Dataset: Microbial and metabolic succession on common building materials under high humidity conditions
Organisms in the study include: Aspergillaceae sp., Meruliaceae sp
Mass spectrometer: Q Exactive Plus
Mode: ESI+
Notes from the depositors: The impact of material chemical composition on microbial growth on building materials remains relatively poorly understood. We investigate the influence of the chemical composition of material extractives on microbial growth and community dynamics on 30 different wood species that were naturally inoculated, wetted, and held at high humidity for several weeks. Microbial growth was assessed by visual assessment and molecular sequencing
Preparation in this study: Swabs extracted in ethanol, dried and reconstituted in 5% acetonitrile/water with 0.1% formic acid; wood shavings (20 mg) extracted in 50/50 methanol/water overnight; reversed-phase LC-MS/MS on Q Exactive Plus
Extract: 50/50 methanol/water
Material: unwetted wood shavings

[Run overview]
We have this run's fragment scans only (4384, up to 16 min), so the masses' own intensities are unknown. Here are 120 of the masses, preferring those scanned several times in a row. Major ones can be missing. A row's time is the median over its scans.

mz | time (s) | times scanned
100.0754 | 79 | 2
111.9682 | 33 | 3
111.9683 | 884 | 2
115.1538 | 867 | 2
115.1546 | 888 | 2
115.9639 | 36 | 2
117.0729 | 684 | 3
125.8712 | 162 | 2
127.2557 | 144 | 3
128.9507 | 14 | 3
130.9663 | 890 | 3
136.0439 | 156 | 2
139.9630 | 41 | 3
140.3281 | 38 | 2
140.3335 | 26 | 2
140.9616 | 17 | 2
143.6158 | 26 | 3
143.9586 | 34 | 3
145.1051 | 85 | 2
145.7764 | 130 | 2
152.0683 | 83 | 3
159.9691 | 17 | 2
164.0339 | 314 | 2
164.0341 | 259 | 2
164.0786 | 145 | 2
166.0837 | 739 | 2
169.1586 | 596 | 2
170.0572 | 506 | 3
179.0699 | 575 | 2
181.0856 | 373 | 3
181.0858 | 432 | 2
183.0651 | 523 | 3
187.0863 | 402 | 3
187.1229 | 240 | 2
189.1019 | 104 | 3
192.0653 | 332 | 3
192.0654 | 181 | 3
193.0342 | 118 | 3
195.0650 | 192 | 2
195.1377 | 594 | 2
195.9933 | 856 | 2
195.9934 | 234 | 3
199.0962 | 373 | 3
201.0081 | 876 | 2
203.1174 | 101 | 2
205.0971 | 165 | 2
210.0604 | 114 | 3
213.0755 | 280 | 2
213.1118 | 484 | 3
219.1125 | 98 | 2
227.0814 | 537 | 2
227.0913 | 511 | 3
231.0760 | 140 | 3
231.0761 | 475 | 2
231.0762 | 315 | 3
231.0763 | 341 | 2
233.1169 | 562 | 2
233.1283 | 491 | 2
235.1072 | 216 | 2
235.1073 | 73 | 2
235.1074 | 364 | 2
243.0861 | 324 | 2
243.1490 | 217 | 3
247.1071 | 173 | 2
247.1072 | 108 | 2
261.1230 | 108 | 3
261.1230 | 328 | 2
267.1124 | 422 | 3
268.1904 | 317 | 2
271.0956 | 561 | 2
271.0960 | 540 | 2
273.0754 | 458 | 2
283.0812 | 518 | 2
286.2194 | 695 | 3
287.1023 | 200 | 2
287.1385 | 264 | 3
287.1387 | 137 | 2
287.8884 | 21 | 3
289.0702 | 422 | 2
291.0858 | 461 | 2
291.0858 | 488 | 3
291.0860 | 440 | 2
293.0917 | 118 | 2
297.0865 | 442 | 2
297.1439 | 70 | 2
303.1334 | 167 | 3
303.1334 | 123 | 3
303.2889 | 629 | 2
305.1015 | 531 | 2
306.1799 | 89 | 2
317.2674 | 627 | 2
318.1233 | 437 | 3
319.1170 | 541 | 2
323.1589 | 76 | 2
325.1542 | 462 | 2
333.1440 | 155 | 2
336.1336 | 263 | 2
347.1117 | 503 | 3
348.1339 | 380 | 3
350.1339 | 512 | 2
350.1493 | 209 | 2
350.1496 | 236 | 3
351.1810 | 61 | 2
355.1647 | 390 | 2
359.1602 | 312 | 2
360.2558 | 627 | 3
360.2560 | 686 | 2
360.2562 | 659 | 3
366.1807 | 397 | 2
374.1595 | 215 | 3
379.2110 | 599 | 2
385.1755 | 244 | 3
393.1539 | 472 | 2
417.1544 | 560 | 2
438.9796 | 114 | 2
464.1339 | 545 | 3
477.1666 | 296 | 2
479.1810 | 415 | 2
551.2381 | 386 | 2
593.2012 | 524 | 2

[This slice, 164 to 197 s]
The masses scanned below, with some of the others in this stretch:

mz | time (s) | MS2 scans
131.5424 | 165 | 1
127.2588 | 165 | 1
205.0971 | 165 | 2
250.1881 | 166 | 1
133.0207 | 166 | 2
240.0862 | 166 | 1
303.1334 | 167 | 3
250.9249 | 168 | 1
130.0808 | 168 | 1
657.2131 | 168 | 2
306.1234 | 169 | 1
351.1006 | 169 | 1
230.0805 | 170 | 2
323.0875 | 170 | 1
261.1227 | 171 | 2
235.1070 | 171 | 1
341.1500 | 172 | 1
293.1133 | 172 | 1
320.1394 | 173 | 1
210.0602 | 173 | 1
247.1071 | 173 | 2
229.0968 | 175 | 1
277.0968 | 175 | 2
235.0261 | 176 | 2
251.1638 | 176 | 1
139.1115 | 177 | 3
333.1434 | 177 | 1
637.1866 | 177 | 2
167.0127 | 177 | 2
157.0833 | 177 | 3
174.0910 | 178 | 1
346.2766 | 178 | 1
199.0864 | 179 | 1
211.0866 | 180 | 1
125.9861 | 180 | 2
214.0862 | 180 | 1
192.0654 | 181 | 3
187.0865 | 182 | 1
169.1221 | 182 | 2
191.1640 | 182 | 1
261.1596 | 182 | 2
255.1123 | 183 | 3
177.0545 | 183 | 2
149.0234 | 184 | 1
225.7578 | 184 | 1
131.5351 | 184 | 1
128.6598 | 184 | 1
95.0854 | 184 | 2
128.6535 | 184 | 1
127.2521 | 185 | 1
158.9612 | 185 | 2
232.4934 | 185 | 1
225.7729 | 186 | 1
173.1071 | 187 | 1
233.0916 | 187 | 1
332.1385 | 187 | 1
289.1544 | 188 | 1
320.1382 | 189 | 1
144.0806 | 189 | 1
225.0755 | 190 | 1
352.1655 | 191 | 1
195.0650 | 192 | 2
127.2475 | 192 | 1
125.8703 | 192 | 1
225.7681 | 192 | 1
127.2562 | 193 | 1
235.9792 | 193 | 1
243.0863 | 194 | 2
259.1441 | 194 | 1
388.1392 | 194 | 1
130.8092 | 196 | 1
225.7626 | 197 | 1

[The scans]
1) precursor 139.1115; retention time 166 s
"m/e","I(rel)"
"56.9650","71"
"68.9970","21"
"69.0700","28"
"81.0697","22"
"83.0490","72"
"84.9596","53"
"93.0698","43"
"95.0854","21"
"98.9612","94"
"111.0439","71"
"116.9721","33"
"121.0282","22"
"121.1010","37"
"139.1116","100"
The ion is C9H15O+.

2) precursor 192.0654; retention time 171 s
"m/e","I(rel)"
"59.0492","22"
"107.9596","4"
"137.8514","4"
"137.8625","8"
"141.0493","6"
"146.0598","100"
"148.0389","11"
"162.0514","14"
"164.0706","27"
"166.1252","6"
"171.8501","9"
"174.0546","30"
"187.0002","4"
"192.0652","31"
Likely formula C10H9NO3 ([M+H]+, ion C10H10NO3+).
Chance of each structure for C10H9NO3 [M+H]+: (2-oxo-2,3-dihydro-1H-indol-3-yl)acetic acid, O=C(O)CC1C(O)=Nc2ccccc21 0.24; 7-hydroxy-2,6-dimethylisoindole-4,5-dione, CC1=C(O)c2cn(C)cc2C(=O)C1=O 0.03; 2-(5-hydroxy-2H-indol-3-yl)acetic acid, O=C(O)CC1=c2cc(O)ccc2=NC1 0.03; something else 0.70
Fragment ions: 192.0652 C10H10NO3+ (precursor); 174.0546 C10H8NO2+ (H2O lost); 164.0706 C9H10NO2+ (CO lost); 148.0389 C8H6NO2+ (C2H4O lost); 146.0598 C9H8NO+ (CH2O2 lost)

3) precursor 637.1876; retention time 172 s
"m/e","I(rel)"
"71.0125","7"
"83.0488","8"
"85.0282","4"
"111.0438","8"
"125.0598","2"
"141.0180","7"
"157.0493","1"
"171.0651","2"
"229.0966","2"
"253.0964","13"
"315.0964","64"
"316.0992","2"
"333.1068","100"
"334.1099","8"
Best ion formula, uncertain: C28H33N2O15+.
Fragment ions: 333.1068 C16H17N2O6+; 315.0964 C16H15N2O5+; 253.0964 C15H13N2O2+; 141.0180 C6H5O4+; 111.0438 C6H7O2+; 85.0282 C4H5O2+; 83.0488 C5H7O+; 71.0125 C3H3O2+

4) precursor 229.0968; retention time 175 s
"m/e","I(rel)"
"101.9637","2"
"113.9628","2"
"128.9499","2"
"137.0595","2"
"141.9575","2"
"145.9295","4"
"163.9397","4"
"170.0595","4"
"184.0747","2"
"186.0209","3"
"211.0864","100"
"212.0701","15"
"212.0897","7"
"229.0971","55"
Likely formula C13H12N2O2 ([M+H]+, ion C13H13N2O2+).
Chance of each structure for C13H12N2O2 [M+H]+: 2-(2-aminoanilino)benzoic acid, Nc1ccccc1Nc1ccccc1C(=O)O 0.13; something else 0.87
Fragment ions: 229.0971 C13H13N2O2+ (precursor); 212.0701 C13H10NO2+ (NH3 lost); 211.0864 C13H11N2O+ (H2O lost)

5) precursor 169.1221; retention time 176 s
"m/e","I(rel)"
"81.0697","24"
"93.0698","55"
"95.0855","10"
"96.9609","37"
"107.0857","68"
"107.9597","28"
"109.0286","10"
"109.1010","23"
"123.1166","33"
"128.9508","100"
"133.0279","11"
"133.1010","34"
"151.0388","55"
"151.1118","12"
Likely formula C10H16O2 ([M+H]+, ion C10H17O2+).
Fragment ions: 151.1118 C10H15O+ (H2O lost); 133.1010 C10H13+ (2 H2O lost); 123.1166 C9H15+ (CH2O2 lost); 109.1010 C8H13+ (C2H4O2 lost); 107.0857 C8H11+ (C2H6O2 lost); 95.0855 C7H11+ (C3H6O2 lost); 93.0698 C7H9+ (C3H8O2 lost); 81.0697 C6H9+ (C4H8O2 lost)

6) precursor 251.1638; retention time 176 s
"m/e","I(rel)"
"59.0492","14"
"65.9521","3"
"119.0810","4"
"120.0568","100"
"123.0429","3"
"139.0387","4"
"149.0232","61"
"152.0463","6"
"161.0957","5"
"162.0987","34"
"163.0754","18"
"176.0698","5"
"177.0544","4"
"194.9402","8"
Likely formula C15H22O3 ([M+H]+, ion C15H23O3+). Likely class: Benzene and substituted derivatives.
Fragment ions: 163.0754 C10H11O2+ (C5H12O lost); 161.0957 C11H13O+ (C4H10O2 lost); 120.0568 C8H8O+•; 59.0492 C3H7O+

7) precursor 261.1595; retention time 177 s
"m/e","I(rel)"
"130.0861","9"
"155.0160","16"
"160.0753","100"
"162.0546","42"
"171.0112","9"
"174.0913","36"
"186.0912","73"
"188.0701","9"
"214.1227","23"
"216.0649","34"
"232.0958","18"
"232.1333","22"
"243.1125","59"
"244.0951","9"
Likely formula C15H20N2O2 ([M+H]+, ion C15H21N2O2+).
Fragment ions: 232.1333 C14H18NO2+ (CH3N lost); 214.1227 C14H16NO+ (CH5NO lost); 188.0701 C11H10NO2+ (C4H11N lost); 186.0912 C12H12NO+ (C3H9NO lost); 174.0913 C11H12NO+ (C4H9NO lost); 162.0546 C9H8NO2+ (C6H13N lost); 160.0753 C10H10NO+; 130.0861 C6H12NO2+

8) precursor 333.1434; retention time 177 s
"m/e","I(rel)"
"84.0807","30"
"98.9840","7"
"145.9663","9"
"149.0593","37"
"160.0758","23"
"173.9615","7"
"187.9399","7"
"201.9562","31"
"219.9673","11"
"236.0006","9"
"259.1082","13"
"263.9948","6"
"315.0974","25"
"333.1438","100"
Low-mass fragments fit 84.0807 C5H10N+.

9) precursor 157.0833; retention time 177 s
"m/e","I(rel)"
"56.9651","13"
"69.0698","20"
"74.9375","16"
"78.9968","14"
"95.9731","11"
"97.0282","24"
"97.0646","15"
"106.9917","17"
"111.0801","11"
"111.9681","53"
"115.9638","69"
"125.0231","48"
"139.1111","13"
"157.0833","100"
Best ion formula, uncertain: C6H14NaO3+. This scan alone may not settle the call. Much of the strong signal is not assigned to this ion.

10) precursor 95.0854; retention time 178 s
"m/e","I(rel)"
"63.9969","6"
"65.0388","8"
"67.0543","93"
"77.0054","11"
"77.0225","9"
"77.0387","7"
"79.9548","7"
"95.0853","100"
The ion is C7H11+. Possibly formed in the source.
Fragment ions: 95.0853 C7H11+ (precursor); 67.0543 C5H7+ (C2H4 lost); 65.0388 C5H5+ (C2H6 lost)

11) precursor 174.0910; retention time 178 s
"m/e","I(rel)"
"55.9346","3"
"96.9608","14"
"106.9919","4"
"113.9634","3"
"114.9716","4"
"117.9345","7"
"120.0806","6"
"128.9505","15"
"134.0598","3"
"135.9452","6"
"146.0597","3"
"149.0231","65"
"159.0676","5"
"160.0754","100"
Likely formula C11H11NO ([M+H]+, ion C11H12NO+).
Chance of each structure: 4-methoxy-3-azabicyclo[4.4.1]undeca-1(10),2,4,6,8-pentaene, COC1=CC2=CC=CC=C(C=N1)C2 as [M+H]+ 0.07; 1-hydroxy-3,6-dimethylquinolin-1-ium, Cc1ccc2c(c1)cc(C)c[n+]2O as [M]+ 0.07; 1,2-dimethylquinolin-1-ium-8-ol, Cc1ccc2cccc(O)c2[n+]1C as [M]+ 0.07; 4-cyclohexa-1,5-dien-1-yl-1H-pyridin-2-one, O=c1cc(C2=CCCC=C2)cc[nH]1 as [M+H]+ 0.07; something else 0.72
Fragment ions: 160.0754 C10H10NO+ (CH2 lost); 120.0806 C8H10N+ (C3H2O lost)

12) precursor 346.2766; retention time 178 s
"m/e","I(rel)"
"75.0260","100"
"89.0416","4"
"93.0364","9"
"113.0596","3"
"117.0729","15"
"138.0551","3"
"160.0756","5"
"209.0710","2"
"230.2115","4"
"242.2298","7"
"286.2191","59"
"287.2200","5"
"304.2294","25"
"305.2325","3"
Neutral losses: C3H6 to 304.2294. Candidate ion formulas, none certain: C19H40NO2S+ 0.45.

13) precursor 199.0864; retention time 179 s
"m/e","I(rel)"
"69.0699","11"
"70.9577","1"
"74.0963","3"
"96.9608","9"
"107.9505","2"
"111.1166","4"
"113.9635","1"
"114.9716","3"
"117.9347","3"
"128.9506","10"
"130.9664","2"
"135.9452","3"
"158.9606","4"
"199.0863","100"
Best ion formula, uncertain: C12H11N2O+.

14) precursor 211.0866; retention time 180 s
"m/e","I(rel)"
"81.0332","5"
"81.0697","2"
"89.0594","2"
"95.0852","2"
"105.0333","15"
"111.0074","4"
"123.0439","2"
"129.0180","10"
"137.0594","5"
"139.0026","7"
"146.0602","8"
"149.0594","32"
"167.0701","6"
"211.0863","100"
Best ion formula, uncertain: C13H11N2O+. This spectrum alone may not be enough to confirm it.

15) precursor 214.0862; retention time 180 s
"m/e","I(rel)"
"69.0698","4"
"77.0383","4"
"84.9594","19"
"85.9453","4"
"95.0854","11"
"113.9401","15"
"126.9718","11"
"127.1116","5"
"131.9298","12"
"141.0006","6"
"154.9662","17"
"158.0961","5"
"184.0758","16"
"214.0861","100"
Neutral losses: CH2O to 184.0758. Low-mass fragments fit 158.0961 C11H12N+, 77.0383 C6H5+.

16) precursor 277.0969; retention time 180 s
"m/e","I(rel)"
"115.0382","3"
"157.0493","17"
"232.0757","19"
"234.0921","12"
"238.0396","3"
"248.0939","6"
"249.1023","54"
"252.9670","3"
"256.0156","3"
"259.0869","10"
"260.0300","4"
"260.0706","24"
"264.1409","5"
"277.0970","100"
Likely formula C17H12N2O2 ([M+H]+, ion C17H13N2O2+).
Fragment ions: 277.0970 C17H13N2O2+ (precursor); 260.0706 C17H10NO2+ (NH3 lost); 259.0869 C17H11N2O+ (H2O lost); 249.1023 C16H13N2O+ (CO lost); 248.0939 C16H12N2O+•; 234.0921 C16H12NO+ (HNCO lost); 232.0757 C16H10NO+ (CH3NO lost)

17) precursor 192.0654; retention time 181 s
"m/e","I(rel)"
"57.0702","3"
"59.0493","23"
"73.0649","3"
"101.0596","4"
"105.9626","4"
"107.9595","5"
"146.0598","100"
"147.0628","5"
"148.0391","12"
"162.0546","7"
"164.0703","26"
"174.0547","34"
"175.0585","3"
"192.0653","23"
Likely formula C10H9NO3 ([M+H]+, ion C10H10NO3+).
Fragment ions: 192.0653 C10H10NO3+ (precursor); 174.0547 C10H8NO2+ (H2O lost); 164.0703 C9H10NO2+ (CO lost); 162.0546 C9H8NO2+ (CH2O lost); 148.0391 C8H6NO2+ (C2H4O lost); 146.0598 C9H8NO+ (CH2O2 lost)

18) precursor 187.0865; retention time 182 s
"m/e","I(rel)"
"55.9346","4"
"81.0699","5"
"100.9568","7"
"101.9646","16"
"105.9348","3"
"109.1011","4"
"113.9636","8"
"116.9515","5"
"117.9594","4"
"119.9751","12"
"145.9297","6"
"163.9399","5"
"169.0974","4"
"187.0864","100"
The ion is C11H11N2O+. This ion alone may not settle the call.

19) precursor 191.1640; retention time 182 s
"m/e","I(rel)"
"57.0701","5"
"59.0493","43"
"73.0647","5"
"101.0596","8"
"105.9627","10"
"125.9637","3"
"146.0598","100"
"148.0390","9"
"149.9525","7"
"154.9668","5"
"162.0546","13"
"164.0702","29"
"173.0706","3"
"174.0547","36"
The ion is C10H23O3+. This scan alone may not settle the call. Much of the strong signal is not assigned to this ion.

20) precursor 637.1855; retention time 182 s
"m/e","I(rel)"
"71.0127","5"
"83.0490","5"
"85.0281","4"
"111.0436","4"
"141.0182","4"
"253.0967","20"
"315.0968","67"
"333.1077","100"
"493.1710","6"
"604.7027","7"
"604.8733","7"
Likely formula C28H32N2O15 ([M+H]+, ion C28H33N2O15+).
Chance of each structure for C28H32N2O15 [M+H]+: COC(=O)C1=C(C)NC(C)=C(C(=O)OC2COC3C(OC4OC(C(=O)O)C(O)C(O)C4O)COC23)C1c1ccccc1[N+](=O)[O-] (in silico) 0.13; something else 0.87
Fragment ions: 493.1710 C24H29O11+; 333.1077 C16H17N2O6+; 315.0968 C16H15N2O5+; 253.0967 C15H13N2O2+; 83.0490 C5H7O+; 71.0127 C3H3O2+

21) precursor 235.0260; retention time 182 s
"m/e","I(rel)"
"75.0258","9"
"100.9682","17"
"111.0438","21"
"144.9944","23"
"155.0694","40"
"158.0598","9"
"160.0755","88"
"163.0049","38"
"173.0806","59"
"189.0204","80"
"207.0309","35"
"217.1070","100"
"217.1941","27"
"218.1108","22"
Neutral losses: CO to 207.0309, CH2O2 to 189.0204, SO3 to 155.0694. Low-mass fragments fit 111.0438 C6H7O2+.

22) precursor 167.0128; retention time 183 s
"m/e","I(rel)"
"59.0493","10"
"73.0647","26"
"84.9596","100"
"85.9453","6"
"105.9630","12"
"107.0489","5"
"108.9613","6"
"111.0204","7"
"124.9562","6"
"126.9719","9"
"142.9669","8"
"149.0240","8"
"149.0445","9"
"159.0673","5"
Unknown.

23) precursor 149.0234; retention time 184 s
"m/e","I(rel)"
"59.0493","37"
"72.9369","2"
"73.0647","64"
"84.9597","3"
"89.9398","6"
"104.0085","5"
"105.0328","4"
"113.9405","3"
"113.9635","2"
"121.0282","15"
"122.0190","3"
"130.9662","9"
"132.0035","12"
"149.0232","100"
Neutral losses: CO to 121.0282.

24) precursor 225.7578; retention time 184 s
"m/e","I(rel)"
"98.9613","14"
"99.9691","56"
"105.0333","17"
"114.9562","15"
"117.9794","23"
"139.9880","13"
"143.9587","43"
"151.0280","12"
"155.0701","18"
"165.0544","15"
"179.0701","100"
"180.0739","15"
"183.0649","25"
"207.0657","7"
Unknown.

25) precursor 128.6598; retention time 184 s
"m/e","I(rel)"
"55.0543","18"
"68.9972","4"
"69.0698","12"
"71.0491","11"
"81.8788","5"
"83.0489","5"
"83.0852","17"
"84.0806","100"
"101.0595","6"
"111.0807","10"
No annotation.

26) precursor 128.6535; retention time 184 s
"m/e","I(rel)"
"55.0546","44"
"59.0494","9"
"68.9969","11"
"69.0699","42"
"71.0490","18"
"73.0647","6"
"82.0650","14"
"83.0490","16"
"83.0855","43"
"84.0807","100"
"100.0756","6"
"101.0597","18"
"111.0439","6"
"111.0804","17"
Unknown.

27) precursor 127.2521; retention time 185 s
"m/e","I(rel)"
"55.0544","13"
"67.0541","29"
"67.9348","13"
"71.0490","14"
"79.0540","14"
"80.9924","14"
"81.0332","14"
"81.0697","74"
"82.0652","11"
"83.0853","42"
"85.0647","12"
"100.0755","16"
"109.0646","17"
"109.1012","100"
Unknown.

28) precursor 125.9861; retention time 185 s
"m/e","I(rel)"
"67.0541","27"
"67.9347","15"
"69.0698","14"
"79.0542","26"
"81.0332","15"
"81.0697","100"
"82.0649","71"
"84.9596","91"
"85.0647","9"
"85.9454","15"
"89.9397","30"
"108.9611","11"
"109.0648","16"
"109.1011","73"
Unknown.

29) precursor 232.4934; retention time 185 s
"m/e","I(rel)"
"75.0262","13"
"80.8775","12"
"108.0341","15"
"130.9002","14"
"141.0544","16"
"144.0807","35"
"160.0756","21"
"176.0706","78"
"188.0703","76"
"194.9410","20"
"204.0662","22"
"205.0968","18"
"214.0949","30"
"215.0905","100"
Unknown.

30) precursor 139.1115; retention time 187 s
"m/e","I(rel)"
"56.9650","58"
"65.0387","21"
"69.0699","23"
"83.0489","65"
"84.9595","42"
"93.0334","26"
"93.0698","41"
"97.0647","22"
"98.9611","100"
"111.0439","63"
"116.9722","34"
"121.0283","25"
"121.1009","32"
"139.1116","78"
The ion is C9H15O+.

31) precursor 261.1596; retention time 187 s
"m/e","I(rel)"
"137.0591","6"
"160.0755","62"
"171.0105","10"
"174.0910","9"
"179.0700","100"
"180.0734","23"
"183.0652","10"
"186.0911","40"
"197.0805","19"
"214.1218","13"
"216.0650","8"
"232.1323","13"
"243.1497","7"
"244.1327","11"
Likely formula C15H20N2O2 ([M+H]+, ion C15H21N2O2+). Much of the strong signal is not assigned to this ion.

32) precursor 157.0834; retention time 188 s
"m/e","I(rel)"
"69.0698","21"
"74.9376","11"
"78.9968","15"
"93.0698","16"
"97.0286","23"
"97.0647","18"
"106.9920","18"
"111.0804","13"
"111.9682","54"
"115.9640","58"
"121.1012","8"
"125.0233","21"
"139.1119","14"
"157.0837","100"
Best ion formula, uncertain: C6H14NaO3+. This scan alone may not settle the call. Much of the strong signal is not assigned to this ion.

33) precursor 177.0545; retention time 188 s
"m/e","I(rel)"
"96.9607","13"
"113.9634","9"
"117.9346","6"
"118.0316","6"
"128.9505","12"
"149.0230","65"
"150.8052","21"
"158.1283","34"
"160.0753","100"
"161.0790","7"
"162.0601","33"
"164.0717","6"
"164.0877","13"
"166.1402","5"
Best ion formula, uncertain: C10H9O3+. Much of the strong signal is not assigned to this ion.

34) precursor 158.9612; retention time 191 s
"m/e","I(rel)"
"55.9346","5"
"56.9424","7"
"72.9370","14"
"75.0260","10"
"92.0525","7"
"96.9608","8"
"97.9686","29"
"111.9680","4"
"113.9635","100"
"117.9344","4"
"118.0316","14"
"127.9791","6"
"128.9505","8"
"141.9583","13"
Likely inorganic or metal-containing ion.

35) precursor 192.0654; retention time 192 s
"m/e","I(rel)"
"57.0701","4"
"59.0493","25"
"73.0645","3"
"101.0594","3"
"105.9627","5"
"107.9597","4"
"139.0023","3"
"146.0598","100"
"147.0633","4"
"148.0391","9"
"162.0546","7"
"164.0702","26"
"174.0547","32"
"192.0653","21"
Likely formula C10H9NO3 ([M+H]+, ion C10H10NO3+).
Fragment ions: 192.0653 C10H10NO3+ (precursor); 174.0547 C10H8NO2+ (H2O lost); 164.0702 C9H10NO2+ (CO lost); 162.0546 C9H8NO2+ (CH2O lost); 148.0391 C8H6NO2+ (C2H4O lost); 146.0598 C9H8NO+ (CH2O2 lost)

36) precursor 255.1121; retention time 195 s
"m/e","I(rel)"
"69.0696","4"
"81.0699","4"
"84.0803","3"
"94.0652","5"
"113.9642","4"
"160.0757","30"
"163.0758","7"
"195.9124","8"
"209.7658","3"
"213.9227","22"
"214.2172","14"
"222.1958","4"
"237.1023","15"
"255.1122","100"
Best ion formula, uncertain: C15H15N2O2+.
Fragment ions: 255.1122 C15H15N2O2+ (precursor); 237.1023 C15H13N2O+ (H2O lost); 163.0758 C10H11O2+ (C5H4N2 lost); 160.0757 C10H10NO+ (C5H5NO lost); 94.0652 C6H8N+; 84.0803 C5H10N+; 81.0699 C6H9+; 69.0696 C5H9+

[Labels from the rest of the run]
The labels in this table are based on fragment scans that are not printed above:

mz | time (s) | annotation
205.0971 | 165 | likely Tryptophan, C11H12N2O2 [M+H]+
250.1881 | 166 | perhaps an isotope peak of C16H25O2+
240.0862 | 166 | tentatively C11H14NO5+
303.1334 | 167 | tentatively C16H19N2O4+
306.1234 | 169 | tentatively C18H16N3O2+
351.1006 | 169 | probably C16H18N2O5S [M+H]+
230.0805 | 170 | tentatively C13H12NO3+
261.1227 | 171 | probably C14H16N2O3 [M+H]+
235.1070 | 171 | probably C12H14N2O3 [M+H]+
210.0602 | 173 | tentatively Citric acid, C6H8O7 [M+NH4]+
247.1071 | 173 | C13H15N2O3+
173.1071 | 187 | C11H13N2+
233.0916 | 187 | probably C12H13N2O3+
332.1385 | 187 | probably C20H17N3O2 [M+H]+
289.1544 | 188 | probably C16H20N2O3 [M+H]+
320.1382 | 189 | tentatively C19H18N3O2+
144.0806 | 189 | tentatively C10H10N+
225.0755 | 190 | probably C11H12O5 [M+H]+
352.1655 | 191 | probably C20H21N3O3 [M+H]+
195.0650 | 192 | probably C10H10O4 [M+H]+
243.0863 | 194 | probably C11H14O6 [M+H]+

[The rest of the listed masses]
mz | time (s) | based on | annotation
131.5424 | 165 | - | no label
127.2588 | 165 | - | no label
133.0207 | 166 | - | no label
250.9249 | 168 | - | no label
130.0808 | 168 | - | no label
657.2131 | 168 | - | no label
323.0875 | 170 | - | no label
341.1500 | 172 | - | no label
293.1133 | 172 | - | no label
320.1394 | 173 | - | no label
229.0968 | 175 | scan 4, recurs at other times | probably C13H12N2O2 [M+H]+ (perhaps background, or a peak's tail)
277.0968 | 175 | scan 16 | probably C17H12N2O2 [M+H]+
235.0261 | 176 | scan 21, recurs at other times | no label (perhaps background, or a peak's tail)
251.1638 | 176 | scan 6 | probably C15H22O3 [M+H]+
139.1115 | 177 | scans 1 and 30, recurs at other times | probably C9H15O+ (perhaps background, or a peak's tail)
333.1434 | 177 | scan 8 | no label
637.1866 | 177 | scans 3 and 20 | probably C28H32N2O15 [M+H]+
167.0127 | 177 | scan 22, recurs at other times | no label (perhaps background, or a peak's tail)
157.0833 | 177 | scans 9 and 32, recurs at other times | tentatively C6H14NaO3+ (the spectrum may be mixed) (perhaps background, or a peak's tail)
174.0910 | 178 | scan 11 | probably C11H11NO [M+H]+
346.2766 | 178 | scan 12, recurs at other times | no label (perhaps background, or a peak's tail)
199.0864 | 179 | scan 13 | tentatively C12H11N2O+
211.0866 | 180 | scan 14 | tentatively C13H11N2O+
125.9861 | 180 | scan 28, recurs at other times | no label (perhaps background, or a peak's tail)
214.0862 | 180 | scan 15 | no label
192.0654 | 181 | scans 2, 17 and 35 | probably C10H9NO3 [M+H]+
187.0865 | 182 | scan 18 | probably C11H11N2O+
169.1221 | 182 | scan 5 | probably C10H16O2 [M+H]+
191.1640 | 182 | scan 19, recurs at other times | probably C10H23O3+ (the spectrum may be mixed) (perhaps background, or a peak's tail)
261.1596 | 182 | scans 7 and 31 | probably C15H20N2O2 [M+H]+
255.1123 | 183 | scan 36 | tentatively C15H15N2O2+
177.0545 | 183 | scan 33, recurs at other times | tentatively C10H9O3+ (the spectrum may be mixed) (perhaps background, or a peak's tail)
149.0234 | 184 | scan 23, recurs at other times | no label (perhaps background, or a peak's tail)
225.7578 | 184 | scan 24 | no label
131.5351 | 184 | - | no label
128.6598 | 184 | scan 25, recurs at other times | no label (perhaps background, or a peak's tail)
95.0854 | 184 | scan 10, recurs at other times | C7H11+ (perhaps background, or a peak's tail)
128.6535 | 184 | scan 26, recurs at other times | no label (perhaps background, or a peak's tail)
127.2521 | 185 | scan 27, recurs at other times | no label (perhaps background, or a peak's tail)
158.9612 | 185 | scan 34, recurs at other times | probably an inorganic or metal-containing ion (perhaps background, or a peak's tail)
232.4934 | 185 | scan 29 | no label
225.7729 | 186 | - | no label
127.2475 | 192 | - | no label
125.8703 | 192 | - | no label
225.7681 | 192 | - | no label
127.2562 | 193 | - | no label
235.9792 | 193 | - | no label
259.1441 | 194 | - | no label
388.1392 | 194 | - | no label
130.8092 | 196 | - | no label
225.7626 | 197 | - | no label